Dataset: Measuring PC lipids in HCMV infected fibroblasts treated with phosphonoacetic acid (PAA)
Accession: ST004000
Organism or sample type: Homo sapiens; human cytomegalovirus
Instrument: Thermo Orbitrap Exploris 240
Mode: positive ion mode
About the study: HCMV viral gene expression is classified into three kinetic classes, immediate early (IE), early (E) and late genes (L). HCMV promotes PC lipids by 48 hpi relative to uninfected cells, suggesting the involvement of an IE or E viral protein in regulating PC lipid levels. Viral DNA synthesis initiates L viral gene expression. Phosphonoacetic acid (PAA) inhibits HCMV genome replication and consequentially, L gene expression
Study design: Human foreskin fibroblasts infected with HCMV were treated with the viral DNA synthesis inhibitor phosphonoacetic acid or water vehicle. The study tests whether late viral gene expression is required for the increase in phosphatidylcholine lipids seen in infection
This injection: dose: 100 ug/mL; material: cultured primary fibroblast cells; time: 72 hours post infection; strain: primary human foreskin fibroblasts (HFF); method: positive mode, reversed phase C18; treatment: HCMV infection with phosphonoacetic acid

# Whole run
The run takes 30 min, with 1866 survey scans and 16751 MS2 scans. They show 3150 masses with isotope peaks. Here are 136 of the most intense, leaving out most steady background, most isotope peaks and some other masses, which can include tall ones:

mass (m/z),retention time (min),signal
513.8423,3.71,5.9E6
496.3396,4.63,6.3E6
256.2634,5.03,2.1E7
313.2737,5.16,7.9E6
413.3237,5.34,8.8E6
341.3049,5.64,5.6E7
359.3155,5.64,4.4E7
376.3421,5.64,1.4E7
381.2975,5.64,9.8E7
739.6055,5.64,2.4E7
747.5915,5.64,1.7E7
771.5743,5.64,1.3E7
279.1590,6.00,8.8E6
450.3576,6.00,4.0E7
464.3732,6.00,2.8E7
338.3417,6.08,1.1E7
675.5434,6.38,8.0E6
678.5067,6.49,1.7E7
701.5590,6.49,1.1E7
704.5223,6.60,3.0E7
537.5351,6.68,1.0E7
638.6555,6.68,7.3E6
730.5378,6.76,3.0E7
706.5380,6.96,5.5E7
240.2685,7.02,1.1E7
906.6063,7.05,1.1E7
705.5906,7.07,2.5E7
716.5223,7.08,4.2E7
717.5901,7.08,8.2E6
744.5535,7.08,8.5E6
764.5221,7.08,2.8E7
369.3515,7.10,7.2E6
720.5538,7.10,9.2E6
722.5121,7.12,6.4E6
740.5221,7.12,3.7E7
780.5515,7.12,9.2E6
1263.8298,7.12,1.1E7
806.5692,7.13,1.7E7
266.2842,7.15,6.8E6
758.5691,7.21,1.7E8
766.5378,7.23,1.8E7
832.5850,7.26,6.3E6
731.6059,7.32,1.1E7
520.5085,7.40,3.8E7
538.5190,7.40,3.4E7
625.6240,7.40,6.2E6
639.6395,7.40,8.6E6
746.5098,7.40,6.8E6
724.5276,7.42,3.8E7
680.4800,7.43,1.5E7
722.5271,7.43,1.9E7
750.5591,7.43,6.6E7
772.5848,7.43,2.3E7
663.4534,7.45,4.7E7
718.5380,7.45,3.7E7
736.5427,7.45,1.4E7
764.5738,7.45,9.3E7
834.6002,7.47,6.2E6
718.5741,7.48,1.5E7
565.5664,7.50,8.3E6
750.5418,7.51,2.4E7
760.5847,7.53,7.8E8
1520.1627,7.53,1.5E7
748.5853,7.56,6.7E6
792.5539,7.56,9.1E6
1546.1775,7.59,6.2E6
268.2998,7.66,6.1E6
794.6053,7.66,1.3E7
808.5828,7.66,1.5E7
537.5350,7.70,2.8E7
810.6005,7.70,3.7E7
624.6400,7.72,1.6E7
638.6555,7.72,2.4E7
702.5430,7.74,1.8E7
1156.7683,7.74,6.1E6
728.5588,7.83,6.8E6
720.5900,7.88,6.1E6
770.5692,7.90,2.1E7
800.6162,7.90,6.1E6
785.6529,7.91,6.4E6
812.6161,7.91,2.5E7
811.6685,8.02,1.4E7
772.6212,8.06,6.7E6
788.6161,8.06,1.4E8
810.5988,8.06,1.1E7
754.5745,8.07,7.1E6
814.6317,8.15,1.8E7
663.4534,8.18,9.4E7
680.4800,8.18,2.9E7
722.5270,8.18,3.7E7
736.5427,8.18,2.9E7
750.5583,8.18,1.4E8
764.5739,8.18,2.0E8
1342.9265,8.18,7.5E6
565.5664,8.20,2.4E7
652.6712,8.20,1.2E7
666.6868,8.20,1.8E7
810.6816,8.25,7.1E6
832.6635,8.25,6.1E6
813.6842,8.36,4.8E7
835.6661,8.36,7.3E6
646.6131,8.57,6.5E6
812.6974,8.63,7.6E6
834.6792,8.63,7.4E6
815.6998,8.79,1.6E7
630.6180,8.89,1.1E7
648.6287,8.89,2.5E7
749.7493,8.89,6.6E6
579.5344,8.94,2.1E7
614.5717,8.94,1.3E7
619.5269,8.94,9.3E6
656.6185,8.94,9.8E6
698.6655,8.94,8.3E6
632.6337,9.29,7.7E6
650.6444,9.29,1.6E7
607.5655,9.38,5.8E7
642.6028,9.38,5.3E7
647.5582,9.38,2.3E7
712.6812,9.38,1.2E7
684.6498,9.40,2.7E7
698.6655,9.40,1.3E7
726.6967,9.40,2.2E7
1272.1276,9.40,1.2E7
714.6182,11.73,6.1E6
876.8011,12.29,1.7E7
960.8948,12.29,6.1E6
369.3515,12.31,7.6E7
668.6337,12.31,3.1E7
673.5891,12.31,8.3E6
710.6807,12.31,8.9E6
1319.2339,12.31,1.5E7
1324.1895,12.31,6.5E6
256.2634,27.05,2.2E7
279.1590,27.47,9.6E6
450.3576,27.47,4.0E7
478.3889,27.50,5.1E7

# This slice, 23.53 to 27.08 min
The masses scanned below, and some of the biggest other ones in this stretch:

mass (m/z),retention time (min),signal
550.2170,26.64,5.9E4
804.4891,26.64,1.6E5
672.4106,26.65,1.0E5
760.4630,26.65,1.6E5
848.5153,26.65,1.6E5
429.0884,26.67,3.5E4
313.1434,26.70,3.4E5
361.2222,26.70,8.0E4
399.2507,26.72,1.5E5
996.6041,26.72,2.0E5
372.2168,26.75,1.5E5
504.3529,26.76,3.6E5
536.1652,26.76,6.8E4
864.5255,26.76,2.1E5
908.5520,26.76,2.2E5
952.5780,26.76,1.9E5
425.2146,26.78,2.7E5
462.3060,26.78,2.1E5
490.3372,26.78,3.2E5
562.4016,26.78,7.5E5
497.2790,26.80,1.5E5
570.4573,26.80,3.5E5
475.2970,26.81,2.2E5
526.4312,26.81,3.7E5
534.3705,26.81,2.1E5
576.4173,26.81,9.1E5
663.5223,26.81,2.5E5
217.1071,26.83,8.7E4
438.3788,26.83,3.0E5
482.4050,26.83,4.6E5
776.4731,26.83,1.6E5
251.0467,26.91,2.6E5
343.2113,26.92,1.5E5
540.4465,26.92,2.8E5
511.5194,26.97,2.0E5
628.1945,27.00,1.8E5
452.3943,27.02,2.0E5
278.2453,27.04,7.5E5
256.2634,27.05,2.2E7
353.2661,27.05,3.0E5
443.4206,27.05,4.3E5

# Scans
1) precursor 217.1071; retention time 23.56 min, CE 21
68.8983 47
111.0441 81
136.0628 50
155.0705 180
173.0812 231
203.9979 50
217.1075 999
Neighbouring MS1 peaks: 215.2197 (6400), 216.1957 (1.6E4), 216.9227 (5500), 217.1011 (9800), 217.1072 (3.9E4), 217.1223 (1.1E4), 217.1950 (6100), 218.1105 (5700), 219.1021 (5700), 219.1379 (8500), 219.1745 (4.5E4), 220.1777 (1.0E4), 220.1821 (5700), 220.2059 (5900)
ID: Best ion formula, uncertain: C10H17O5+. The call may need more than this one scan.
Peak formulas, by exact mass: 111.0441 = C6H7O2+ | 155.0705 = C8H11O3+ | 173.0812 = C8H13O4+ | 217.1075 = C10H17O5+ precursor
Chance of each structure: 10% bis(2-hydroxyethyl) hexanedioate, O=C(CCCCC(=O)OCCO)OCCO as [M+H-H2O]+ | 10% Lactone G (AA-DEG), O=C1CCCCC(=O)OCCOCCO1 as [M+H]+ | 7% 6-[2-(2-hydroxyethoxy)ethoxy]-6-oxohexanoic acid, O=C(O)CCCCC(=O)OCCOCCO as [M+H-H2O]+ | 73% none of these

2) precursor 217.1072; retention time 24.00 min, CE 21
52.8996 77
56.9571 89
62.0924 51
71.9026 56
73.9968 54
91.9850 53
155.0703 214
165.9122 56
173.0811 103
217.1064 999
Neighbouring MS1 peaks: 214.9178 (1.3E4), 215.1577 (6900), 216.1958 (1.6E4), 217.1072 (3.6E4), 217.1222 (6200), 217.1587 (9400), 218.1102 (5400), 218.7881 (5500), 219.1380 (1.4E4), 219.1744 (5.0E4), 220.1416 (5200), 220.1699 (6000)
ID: No formula scored well. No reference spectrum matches.

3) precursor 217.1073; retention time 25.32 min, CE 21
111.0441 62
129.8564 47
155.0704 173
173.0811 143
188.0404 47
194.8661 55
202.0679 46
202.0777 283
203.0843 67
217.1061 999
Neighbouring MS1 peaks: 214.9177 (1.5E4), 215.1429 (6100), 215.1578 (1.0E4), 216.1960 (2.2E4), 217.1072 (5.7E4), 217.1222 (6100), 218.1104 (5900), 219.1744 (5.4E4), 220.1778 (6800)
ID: Best ion formula, uncertain: C10H17O5+. This scan alone may not settle the call.

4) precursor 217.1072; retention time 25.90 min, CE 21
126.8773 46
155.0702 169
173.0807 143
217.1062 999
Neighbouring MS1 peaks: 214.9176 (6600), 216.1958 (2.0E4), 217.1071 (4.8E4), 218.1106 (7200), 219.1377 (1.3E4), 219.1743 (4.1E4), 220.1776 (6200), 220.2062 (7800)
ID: Best ion formula, uncertain: C10H17O5+. This scan alone may not settle the call.
Peak formulas, by exact mass: 155.0702 = C8H11O3+ | 173.0807 = C8H13O4+ | 217.1062 = C10H17O5+ precursor
Chance of each structure for C10H16O5 [M+H]+: 19% CC1OC2OC(C)C3OC(C)OC3C2O1 | 81% none of these

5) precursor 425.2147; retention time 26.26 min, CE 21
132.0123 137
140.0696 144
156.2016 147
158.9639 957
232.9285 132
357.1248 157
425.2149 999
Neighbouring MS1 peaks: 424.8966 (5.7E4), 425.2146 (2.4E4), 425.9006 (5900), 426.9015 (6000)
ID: Best ion formula, uncertain: C20H34NaO8+. This ion alone may not settle the call. Much of the strong signal is not assigned to this ion. The spectrum may be mixed.

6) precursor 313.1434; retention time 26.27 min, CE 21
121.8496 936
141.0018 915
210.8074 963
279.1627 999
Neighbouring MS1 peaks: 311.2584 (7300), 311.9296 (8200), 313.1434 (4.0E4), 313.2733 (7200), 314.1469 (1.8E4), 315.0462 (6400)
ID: Best ion formula, uncertain: C19H21O4+. This scan alone may not settle the call. Much of the strong signal is not assigned to this ion.

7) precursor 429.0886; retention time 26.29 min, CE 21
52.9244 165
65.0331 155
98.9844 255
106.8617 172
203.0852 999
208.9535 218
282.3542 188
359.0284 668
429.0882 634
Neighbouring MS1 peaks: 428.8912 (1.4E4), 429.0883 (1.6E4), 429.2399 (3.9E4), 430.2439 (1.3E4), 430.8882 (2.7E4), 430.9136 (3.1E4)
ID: Reads as siloxane background ion. This scan alone may not settle the call. The spectrum may be mixed.

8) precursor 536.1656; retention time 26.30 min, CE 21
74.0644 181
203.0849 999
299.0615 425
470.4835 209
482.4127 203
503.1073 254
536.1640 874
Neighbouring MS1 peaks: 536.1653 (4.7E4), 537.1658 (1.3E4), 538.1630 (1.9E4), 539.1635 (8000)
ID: Reads as siloxane background ion. This scan alone may not settle the call.

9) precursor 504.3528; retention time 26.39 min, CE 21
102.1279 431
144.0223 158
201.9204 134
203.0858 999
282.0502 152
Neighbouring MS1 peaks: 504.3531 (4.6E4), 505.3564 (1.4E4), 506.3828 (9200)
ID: Tentative formulas, best first: C26H50NO8+ 0.59. Assuming C26H50NO8+: fragment formulas: 203.0858 C16H11+, 102.1279 C6H16N+. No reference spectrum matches.

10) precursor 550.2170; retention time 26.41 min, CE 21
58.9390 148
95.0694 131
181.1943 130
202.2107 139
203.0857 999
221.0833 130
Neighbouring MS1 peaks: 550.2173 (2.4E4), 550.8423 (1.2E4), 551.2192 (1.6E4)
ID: Tentative formulas, best first: C41H28NO+ 0.11. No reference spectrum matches.

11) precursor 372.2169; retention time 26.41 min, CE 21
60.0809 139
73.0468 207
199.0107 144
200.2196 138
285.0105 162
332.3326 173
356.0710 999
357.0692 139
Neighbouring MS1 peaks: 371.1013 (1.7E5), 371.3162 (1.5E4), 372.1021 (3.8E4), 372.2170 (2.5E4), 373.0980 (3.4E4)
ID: Best ion formula, uncertain: C22H30NO4+. This scan alone may not settle the call. Much of the strong signal is not assigned to this ion. The spectrum may be mixed.

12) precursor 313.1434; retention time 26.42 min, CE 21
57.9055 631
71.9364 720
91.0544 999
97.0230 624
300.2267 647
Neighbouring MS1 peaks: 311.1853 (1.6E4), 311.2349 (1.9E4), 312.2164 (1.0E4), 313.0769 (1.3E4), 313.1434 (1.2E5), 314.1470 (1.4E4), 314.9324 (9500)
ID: Best ion formula, uncertain: C19H21O4+. Much of the strong signal is not assigned to this ion.

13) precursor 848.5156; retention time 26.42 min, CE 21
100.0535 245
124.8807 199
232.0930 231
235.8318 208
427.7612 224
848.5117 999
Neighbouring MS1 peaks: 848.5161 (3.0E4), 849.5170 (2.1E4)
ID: Best ion formula, uncertain: C46H74NO13+. This scan alone may not settle the call.

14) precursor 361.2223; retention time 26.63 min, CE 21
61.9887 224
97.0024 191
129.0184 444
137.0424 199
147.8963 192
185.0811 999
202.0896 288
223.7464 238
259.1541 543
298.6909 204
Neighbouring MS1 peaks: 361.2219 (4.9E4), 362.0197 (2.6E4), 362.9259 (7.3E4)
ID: Tentatively Tributyl citrate, CCCCOC(=O)CC(O)(CC(=O)OCCCC)C(=O)OCCCC (C18H32O7, [M+H]+). Class: Carboxylic acids and derivatives.
Peak formulas, by exact mass: 129.0184 = C5H5O4+ | 185.0811 = C9H13O4+ | 259.1541 = C13H23O5+
Chance of each structure for C18H32O7 [M+H]+: 65% Tributyl citrate, CCCCOC(=O)CC(O)(CC(=O)OCCCC)C(=O)OCCCC | 8% CCCCOC(=O)CC(O)(CC(=O)OCC(C)C)C(=O)OCCCC | 8% tris(2-methylpropyl) 2-hydroxypropane-1,2,3-tricarboxylate, CC(C)COC(=O)CC(O)(CC(=O)OCC(C)C)C(=O)OCC(C)C | 4% CCCCOC(=O)CC(O)(CC(=O)OCC(C)C)C(=O)OCC(C)C | 15% none of these

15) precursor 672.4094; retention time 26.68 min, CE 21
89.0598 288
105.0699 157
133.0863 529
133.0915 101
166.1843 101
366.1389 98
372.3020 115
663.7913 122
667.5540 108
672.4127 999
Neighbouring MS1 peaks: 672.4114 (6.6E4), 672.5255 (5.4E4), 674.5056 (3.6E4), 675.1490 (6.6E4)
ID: No formula scored well. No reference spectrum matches.

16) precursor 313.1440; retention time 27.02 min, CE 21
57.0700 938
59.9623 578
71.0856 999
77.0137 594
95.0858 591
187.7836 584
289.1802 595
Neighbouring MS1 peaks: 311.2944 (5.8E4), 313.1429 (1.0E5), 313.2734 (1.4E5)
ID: Best ion formula, uncertain: C19H21O4+. This scan alone may not settle the call. The spectrum may be mixed.
Peak formulas, by exact mass: 57.0700 = C4H9+ | 71.0856 = C5H11+ | 95.0858 = C7H11+
Chance of each structure for C19H20O4 [M+H]+: 20% Benzyl butyl phthalate, CCCCOC(=O)c1ccccc1C(=O)OCc1ccccc1 | 80% none of these

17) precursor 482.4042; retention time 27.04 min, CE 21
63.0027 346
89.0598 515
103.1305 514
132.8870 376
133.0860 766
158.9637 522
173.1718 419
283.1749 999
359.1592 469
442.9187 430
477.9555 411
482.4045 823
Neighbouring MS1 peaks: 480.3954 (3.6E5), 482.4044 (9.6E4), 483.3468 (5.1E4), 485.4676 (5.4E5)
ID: Composition C25H56NO7+; not identified further. This scan alone may not settle the call. Much of the strong signal is not assigned to this ion.

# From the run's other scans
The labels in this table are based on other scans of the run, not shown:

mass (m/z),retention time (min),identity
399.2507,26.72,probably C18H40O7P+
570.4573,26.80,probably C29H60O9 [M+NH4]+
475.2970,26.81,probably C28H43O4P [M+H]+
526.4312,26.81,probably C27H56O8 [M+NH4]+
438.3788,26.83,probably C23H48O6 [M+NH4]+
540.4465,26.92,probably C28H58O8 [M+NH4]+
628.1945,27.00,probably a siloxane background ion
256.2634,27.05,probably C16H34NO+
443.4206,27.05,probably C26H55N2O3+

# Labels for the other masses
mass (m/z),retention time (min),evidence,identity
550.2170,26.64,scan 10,unlabelled
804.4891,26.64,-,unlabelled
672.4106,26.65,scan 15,unlabelled
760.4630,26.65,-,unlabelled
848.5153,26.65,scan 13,tentatively C46H74NO13+
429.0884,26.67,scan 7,probably a siloxane background ion
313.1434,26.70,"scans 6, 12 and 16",tentatively C19H21O4+ (the spectrum may be mixed)
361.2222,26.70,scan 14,"tentatively Tributyl citrate, C18H32O7 [M+H]+, usually a lab contaminant"
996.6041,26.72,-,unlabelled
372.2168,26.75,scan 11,tentatively C22H30NO4+ (the spectrum may be mixed)
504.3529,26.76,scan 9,unlabelled
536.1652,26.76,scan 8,probably a siloxane background ion
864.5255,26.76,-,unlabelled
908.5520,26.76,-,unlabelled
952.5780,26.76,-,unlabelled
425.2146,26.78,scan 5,tentatively C20H34NaO8+ (the spectrum may be mixed)
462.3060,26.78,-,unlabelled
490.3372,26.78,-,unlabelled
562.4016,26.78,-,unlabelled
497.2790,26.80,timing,probably [M+Na]+ of the molecule that gives 475.2970 (C28H43O4P)
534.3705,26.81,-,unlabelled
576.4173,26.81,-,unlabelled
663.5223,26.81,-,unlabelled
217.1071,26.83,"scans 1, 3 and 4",tentatively C10H17O5+
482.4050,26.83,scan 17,probably C25H56NO7+ (the spectrum may be mixed)
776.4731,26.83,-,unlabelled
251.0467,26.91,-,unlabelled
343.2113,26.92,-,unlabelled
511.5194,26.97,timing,probably [2M+H]+ of the molecule that gives 256.2634 (C16H33NO)
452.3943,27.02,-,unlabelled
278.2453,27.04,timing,probably [M+Na]+ of the molecule that gives 256.2634 (C16H33NO)
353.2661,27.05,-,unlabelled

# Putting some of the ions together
- At 26.81 min, 2 masses probably come from one molecule, C28H43O4P: 475.2970 [M+H]+ and 497.2790 [M+Na]+.
- At 27.05 min, 3 masses probably come from one molecule, C16H33NO: 256.2634 [M+H]+, 278.2453 [M+Na]+ and 511.5194 [2M+H]+.